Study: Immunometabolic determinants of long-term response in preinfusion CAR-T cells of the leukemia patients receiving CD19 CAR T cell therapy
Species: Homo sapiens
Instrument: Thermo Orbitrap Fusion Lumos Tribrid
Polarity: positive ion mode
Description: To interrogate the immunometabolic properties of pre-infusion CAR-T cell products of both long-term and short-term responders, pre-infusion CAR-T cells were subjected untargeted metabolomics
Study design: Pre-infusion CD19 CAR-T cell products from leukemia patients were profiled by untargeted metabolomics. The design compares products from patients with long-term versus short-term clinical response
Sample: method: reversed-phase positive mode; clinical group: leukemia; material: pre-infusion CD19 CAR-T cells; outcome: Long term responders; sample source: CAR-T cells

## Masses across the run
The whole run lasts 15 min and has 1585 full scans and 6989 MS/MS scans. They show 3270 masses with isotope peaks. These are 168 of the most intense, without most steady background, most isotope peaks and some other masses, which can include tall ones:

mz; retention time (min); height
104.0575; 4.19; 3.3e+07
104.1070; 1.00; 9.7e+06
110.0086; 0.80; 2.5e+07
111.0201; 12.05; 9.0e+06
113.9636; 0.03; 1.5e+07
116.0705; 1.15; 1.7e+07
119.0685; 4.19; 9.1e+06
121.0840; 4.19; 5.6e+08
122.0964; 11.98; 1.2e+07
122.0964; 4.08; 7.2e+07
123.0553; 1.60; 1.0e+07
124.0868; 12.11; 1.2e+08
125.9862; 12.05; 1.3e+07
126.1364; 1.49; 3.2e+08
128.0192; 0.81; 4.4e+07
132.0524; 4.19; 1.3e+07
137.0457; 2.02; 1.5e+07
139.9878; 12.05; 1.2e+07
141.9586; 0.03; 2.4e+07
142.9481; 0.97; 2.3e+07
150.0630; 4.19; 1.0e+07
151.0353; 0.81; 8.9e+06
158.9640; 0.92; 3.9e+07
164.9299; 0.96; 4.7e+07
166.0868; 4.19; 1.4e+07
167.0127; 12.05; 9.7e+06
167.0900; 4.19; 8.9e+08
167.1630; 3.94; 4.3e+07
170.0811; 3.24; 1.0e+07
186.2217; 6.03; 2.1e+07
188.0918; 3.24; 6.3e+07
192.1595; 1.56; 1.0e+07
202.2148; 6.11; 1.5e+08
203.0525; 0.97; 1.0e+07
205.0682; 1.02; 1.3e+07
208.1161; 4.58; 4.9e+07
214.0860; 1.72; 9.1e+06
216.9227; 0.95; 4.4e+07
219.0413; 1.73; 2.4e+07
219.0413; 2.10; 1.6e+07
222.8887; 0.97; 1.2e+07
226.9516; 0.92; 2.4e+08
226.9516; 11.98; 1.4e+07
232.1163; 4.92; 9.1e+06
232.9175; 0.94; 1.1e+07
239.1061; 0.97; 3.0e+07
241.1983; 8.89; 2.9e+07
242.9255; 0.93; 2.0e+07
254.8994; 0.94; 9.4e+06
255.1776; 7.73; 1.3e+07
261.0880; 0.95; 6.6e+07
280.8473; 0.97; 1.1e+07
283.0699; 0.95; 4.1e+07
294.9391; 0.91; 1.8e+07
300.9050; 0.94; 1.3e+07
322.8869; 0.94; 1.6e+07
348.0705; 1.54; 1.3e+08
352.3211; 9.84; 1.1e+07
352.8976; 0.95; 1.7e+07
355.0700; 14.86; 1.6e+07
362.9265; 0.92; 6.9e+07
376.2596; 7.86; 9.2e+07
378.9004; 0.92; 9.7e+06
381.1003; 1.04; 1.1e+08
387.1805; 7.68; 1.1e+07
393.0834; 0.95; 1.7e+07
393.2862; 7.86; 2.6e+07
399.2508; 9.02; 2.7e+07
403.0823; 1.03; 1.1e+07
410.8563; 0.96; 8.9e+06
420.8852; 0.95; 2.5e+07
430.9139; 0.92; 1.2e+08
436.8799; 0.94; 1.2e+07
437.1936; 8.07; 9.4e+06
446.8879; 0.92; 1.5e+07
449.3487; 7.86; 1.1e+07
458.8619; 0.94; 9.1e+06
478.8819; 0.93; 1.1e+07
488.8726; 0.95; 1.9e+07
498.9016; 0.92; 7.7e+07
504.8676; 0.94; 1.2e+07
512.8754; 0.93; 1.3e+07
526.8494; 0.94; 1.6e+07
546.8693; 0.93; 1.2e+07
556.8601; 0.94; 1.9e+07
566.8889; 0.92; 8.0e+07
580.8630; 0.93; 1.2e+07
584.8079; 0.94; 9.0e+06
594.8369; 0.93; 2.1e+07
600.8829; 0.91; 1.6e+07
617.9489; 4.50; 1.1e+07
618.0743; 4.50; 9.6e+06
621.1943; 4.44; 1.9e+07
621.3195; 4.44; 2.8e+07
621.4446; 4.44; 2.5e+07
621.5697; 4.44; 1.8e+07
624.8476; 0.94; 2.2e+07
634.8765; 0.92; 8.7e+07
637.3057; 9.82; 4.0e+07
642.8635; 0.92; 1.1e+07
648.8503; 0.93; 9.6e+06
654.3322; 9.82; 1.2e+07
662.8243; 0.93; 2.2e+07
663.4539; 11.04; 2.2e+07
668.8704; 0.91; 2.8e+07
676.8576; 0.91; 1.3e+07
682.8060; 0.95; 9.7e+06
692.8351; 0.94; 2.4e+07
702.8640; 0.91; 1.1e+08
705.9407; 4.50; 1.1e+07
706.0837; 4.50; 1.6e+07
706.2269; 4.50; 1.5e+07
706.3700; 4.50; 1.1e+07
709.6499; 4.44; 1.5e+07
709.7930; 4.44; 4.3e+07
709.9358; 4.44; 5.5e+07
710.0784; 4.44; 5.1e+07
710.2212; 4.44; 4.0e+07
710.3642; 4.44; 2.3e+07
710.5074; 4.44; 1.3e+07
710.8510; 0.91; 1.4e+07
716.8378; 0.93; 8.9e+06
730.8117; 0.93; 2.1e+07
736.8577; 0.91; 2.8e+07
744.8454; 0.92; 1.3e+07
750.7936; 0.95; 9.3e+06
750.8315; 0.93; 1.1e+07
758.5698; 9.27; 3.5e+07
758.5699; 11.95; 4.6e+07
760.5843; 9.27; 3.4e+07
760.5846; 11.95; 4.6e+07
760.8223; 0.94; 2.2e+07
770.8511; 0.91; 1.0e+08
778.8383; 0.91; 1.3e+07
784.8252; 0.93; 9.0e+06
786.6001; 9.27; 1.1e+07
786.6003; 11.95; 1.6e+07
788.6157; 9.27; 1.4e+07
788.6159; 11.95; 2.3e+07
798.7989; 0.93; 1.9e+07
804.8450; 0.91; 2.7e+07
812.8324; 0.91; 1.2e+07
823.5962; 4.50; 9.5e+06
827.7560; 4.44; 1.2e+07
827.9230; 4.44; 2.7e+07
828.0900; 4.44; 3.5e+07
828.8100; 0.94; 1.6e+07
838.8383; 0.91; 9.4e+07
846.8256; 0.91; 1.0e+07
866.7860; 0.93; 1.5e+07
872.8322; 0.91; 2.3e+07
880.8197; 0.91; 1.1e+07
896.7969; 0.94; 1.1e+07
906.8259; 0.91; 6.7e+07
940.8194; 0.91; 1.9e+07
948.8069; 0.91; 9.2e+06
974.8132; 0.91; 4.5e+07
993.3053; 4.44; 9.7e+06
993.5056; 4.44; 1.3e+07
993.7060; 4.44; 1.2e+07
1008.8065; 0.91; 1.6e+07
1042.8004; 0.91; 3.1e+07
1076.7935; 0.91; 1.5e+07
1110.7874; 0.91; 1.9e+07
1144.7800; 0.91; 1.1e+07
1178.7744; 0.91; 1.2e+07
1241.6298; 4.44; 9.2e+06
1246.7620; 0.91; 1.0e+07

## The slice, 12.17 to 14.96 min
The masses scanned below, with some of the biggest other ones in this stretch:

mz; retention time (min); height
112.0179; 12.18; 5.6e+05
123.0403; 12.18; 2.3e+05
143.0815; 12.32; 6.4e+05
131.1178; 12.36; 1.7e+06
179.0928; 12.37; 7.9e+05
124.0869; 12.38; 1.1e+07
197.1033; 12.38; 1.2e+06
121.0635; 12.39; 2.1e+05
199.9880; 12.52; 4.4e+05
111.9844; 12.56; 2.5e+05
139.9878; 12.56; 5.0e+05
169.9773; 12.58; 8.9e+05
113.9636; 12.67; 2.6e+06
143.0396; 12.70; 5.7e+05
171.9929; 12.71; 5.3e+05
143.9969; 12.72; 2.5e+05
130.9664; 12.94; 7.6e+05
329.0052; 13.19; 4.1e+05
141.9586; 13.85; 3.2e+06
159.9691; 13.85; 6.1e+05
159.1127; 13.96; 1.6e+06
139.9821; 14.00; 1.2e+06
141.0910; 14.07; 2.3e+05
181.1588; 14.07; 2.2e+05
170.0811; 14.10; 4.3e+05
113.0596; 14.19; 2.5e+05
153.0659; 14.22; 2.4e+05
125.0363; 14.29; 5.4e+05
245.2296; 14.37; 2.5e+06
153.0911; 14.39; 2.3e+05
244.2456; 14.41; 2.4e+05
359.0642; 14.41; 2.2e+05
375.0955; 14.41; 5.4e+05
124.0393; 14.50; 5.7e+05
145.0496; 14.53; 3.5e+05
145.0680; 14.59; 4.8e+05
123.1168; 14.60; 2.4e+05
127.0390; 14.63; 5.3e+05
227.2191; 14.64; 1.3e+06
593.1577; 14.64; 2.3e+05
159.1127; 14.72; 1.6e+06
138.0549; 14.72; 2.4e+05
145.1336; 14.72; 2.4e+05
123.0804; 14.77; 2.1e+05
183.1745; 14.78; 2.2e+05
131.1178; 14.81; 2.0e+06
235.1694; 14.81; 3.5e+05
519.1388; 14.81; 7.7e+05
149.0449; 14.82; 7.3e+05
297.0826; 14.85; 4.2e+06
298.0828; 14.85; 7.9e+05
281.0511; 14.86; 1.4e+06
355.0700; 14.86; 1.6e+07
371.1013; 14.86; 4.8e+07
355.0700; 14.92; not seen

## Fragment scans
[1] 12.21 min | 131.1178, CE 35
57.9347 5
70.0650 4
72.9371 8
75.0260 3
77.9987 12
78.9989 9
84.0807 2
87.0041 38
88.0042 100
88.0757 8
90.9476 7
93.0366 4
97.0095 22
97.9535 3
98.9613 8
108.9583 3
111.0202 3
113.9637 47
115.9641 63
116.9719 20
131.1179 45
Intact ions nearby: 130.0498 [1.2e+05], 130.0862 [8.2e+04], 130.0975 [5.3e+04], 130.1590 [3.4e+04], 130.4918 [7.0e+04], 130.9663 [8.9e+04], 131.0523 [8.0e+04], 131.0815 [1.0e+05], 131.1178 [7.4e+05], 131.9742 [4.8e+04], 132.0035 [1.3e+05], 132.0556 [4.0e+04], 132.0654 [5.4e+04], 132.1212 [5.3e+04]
Ion formula probably C6H15N2O+. May be an in-source fragment. Much of the strong signal is not assigned to this ion.

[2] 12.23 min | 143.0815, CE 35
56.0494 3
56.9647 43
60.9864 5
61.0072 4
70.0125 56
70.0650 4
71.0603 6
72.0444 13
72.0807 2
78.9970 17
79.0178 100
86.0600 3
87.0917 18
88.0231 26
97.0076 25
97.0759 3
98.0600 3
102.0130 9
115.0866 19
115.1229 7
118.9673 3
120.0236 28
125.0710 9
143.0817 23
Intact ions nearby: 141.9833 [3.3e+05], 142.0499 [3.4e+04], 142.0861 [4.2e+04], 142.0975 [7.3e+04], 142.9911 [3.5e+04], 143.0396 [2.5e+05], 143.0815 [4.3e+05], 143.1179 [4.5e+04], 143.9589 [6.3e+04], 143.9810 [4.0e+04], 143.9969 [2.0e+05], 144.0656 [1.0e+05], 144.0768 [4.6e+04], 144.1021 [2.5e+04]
Composition C6H11N2O2+; not identified further. Much of the strong signal is not assigned to this ion.

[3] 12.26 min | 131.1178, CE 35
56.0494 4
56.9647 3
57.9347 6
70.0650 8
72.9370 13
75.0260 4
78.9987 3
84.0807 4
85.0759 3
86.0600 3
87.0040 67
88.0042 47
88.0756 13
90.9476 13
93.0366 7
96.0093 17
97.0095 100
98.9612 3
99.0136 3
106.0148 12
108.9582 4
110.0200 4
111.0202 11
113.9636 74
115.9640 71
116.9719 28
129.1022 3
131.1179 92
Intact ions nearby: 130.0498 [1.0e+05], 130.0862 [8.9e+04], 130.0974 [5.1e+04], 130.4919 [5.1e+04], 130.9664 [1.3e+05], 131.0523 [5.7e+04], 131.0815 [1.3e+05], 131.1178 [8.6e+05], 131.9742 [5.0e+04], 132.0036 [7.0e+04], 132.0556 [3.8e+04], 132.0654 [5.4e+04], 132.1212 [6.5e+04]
Ion formula probably C6H15N2O+. A better scan would help confirm this. Much of the strong signal is not assigned to this ion.

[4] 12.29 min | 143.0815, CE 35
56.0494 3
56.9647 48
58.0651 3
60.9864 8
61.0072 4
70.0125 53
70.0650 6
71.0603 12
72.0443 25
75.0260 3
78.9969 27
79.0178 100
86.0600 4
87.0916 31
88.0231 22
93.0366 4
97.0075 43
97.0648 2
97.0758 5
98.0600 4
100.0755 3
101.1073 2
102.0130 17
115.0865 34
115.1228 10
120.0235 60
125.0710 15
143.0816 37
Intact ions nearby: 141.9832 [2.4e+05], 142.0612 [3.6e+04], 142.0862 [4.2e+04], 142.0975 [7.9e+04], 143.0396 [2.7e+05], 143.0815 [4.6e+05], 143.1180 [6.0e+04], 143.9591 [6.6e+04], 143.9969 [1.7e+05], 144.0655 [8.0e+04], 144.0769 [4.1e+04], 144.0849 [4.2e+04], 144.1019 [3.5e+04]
Composition C6H11N2O2+; not identified further. Much of the strong signal is not assigned to this ion. The spectrum may be mixed.

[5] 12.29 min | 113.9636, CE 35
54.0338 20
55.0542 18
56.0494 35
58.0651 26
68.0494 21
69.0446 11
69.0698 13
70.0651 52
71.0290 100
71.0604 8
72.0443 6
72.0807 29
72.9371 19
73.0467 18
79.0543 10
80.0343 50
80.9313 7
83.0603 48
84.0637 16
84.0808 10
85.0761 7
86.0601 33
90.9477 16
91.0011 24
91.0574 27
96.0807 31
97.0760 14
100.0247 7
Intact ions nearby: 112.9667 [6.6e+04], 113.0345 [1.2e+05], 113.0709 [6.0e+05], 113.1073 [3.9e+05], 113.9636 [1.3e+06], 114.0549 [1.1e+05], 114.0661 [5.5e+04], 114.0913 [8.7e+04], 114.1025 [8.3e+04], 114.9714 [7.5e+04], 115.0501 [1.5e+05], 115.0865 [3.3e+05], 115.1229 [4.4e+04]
Unassigned.

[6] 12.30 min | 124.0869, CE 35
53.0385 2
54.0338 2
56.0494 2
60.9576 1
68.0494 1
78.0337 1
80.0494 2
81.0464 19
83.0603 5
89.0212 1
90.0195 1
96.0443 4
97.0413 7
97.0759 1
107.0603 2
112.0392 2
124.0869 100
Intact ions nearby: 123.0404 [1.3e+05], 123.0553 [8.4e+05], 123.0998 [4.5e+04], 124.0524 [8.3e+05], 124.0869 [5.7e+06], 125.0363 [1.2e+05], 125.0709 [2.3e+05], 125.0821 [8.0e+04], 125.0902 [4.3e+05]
Ion C6H10N3+, likely [M+H]+ of C6H9N3; structure open.

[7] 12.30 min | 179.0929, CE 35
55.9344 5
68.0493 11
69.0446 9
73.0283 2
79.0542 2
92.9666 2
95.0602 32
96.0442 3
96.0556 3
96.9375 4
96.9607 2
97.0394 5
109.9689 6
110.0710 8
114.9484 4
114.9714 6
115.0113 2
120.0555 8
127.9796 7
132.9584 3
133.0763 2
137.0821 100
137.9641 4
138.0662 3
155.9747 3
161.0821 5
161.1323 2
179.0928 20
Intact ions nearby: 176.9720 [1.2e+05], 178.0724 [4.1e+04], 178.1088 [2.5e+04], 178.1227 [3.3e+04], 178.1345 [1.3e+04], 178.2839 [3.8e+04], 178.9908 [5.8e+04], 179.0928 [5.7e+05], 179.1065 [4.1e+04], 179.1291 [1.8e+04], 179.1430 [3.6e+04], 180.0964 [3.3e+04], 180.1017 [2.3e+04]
Ion C8H11N4O+, likely [M+H]+ of C8H10N4O; structure open. (p = 0.88).
Peak assignments: 68.0493 C4H6N+; 69.0446 C3H5N2+; 95.0602 C5H7N2+ (loss of C3H4N2O); 97.0394 C4H5N2O+ (loss of C4H6N2); 110.0710 C5H8N3+ (loss of C3H3NO); 120.0555 C6H6N3+ (loss of C2H5NO); 137.0821 C6H9N4+ (loss of C2H2O); 161.0821 C8H9N4+ (loss of H2O); 179.0928 C8H11N4O+ (precursor)

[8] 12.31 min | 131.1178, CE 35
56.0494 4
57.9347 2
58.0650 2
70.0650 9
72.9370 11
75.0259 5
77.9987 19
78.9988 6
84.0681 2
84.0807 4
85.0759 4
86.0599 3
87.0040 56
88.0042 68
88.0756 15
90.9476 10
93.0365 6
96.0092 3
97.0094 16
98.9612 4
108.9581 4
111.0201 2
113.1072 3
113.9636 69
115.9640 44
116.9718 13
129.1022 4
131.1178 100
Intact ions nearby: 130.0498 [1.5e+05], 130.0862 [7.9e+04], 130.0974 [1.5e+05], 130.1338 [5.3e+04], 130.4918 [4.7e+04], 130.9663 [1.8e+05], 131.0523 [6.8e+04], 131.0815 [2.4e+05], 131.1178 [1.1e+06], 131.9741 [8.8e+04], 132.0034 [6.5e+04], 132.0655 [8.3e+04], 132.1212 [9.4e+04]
Ion formula probably C6H15N2O+. May be an in-source fragment. Much of the strong signal is not assigned to this ion.

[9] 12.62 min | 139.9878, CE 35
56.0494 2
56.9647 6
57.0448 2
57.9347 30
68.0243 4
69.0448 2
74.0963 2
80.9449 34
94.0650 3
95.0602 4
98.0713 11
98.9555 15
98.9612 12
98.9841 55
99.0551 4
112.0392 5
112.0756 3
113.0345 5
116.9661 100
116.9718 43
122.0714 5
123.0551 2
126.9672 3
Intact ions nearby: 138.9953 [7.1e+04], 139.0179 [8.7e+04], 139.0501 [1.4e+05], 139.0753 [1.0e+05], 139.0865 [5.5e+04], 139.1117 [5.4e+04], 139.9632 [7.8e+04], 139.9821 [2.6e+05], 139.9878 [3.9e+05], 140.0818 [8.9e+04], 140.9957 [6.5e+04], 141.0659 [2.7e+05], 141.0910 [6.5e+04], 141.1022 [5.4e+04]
Reads as inorganic or metal-containing ion. (p = 0.80) The spectrum may be mixed.

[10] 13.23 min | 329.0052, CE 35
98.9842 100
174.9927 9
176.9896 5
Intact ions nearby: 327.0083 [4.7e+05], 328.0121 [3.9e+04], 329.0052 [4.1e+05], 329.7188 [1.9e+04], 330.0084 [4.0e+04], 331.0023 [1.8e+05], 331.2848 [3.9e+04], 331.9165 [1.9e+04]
Reads as inorganic or metal-containing ion. (p = 0.80)

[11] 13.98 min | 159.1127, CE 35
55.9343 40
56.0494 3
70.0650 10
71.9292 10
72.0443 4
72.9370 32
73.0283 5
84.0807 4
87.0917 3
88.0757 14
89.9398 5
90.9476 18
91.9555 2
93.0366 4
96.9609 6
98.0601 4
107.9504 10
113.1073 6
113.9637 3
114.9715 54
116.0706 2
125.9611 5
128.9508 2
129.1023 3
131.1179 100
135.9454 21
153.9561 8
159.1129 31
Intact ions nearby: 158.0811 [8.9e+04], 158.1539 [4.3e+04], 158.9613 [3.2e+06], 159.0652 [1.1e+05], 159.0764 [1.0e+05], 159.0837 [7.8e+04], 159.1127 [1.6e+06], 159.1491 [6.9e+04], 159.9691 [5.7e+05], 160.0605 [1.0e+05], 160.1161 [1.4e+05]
[M+H]+ of C7H14N2O2; a weak lead is 4-(2-hydroxyethyl)piperazine-1-carbaldehyde, O=CN1CCN(CCO)CC1 or something close to it. Much of the strong signal is not assigned to this ion. The spectrum may be mixed.

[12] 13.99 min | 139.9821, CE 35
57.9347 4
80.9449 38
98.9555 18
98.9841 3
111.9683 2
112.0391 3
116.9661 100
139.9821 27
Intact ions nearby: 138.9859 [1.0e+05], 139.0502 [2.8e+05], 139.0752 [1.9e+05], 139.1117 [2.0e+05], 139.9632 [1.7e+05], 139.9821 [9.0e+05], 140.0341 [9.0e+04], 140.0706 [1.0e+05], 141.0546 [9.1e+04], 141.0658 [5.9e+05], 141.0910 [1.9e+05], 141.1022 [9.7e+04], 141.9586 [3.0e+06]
Reads as inorganic or metal-containing ion. (p = 0.80)

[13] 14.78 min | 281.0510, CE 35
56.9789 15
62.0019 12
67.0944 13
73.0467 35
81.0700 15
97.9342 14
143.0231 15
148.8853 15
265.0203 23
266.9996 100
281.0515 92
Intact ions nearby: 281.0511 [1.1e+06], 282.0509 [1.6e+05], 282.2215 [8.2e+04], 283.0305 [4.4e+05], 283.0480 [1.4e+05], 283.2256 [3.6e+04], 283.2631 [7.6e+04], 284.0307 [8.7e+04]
Reads as siloxane background ion. (p = 0.95)

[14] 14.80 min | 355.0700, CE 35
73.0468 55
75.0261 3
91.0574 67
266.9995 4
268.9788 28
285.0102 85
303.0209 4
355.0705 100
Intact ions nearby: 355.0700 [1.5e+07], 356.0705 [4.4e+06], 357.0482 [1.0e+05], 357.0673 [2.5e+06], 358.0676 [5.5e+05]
Reads as siloxane background ion. (p = 0.95)

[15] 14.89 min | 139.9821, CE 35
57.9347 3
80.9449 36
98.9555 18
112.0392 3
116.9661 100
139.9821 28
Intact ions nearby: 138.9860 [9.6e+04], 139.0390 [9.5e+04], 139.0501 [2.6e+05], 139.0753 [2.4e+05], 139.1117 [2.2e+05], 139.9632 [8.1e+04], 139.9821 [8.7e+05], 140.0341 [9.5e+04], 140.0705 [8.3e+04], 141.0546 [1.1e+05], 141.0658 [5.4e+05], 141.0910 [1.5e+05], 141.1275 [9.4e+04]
Reads as inorganic or metal-containing ion. (p = 0.80)

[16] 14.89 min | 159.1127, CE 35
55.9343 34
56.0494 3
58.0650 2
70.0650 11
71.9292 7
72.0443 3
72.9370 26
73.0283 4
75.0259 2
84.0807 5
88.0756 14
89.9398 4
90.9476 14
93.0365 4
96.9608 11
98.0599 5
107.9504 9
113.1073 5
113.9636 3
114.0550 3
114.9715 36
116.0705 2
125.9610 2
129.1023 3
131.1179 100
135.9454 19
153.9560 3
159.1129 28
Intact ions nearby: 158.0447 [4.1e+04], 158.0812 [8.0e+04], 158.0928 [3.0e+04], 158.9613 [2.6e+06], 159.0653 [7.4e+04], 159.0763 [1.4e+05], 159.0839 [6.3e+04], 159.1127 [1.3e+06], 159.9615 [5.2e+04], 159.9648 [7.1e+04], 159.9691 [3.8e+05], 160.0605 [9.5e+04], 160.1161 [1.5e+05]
[M+H]+ of C7H14N2O2; a weak lead is 4-(2-hydroxyethyl)piperazine-1-carbaldehyde, O=CN1CCN(CCO)CC1 or something close to it. The spectrum may be mixed.

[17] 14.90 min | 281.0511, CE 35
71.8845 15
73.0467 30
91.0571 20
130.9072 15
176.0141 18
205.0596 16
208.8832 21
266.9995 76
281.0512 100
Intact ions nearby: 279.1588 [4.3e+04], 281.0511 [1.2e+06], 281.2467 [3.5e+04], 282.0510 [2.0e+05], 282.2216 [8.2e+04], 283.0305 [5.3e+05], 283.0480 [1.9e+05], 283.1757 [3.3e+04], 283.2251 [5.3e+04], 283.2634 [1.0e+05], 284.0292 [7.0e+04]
Reads as siloxane background ion. (p = 0.95)

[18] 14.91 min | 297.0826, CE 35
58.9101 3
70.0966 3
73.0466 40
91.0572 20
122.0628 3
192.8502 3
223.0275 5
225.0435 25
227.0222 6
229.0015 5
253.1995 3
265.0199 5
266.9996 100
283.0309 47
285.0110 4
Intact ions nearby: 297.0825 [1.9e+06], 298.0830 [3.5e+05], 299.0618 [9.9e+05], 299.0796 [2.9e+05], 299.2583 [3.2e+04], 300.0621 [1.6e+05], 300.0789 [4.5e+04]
Reads as siloxane background ion. (p = 0.95)

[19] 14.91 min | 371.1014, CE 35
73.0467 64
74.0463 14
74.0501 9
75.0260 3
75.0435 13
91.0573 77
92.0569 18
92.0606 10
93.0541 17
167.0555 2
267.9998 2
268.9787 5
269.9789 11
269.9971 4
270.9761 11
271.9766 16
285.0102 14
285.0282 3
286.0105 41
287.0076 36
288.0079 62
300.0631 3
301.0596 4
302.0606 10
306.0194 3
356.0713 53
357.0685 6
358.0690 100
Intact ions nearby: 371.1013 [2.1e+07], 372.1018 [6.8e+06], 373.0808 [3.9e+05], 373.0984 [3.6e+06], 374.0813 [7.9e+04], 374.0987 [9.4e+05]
Reads as metal adduct ion. (p = 0.50)

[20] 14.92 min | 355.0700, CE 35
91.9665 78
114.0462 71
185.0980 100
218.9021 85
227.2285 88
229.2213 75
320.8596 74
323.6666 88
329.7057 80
Reads as siloxane background ion. A better scan would help confirm this. (p = 0.93)

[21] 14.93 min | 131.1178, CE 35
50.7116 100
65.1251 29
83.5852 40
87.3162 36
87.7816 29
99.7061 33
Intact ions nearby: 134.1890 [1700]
Composition C6H15N2O+; not identified further. A better scan would help confirm this. Much of the strong signal is not assigned to this ion.

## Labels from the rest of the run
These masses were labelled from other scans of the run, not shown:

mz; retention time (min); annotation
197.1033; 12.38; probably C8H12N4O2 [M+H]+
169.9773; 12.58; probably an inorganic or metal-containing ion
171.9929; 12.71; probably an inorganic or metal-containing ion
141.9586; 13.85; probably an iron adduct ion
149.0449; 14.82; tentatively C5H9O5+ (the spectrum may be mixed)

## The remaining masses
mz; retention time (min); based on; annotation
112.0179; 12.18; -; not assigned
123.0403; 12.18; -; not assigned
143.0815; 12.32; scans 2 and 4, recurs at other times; probably C6H11N2O2+ (the spectrum may be mixed) (perhaps background, or a peak's tail)
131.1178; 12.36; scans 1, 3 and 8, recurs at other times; tentatively C6H15N2O+ (the spectrum may be mixed) (perhaps background, or a peak's tail)
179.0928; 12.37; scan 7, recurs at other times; probably C8H10N4O [M+H]+ (perhaps background, or a peak's tail)
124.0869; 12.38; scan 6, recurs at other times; probably C6H9N3 [M+H]+ (perhaps background, or a peak's tail)
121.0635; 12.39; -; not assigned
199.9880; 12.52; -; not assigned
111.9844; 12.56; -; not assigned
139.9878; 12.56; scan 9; probably an inorganic or metal-containing ion
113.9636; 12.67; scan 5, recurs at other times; not assigned (perhaps background, or a peak's tail)
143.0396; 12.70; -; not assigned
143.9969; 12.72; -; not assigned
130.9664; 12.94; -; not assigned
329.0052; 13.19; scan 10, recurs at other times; probably an inorganic or metal-containing ion (perhaps background, or a peak's tail)
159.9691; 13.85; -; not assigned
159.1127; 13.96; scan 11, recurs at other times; tentatively 4-(2-hydroxyethyl)piperazine-1-carbaldehyde or an isomer, C7H14N2O2 [M+H]+ (the spectrum may be mixed), usually a lab contaminant (perhaps background, or a peak's tail)
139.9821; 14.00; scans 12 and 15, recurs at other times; probably an inorganic or metal-containing ion (perhaps background, or a peak's tail)
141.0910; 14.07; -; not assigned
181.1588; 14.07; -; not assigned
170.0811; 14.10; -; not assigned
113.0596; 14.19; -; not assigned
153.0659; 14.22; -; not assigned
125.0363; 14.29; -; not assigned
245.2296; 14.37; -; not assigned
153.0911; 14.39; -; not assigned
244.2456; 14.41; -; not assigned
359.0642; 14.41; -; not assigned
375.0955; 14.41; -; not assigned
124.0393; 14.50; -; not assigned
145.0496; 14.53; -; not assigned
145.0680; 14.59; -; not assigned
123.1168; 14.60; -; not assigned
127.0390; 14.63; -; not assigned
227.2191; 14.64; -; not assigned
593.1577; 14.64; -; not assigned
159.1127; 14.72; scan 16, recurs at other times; tentatively 4-(2-hydroxyethyl)piperazine-1-carbaldehyde or an isomer, C7H14N2O2 [M+H]+ (the spectrum may be mixed), usually a lab contaminant (perhaps background, or a peak's tail)
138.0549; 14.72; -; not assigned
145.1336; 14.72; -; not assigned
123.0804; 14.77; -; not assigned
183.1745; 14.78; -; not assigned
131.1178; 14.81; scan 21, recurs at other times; probably C6H15N2O+ (the spectrum may be mixed) (perhaps background, or a peak's tail)
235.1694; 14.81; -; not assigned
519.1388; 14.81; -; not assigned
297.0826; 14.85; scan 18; probably a siloxane background ion
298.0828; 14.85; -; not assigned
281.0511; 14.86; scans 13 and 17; probably a siloxane background ion
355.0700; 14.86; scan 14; probably a siloxane background ion
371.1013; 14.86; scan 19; probably a metal adduct ion
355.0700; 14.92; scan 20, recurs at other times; probably a siloxane background ion (not in the survey scan, so doubtful) (perhaps background, or a peak's tail)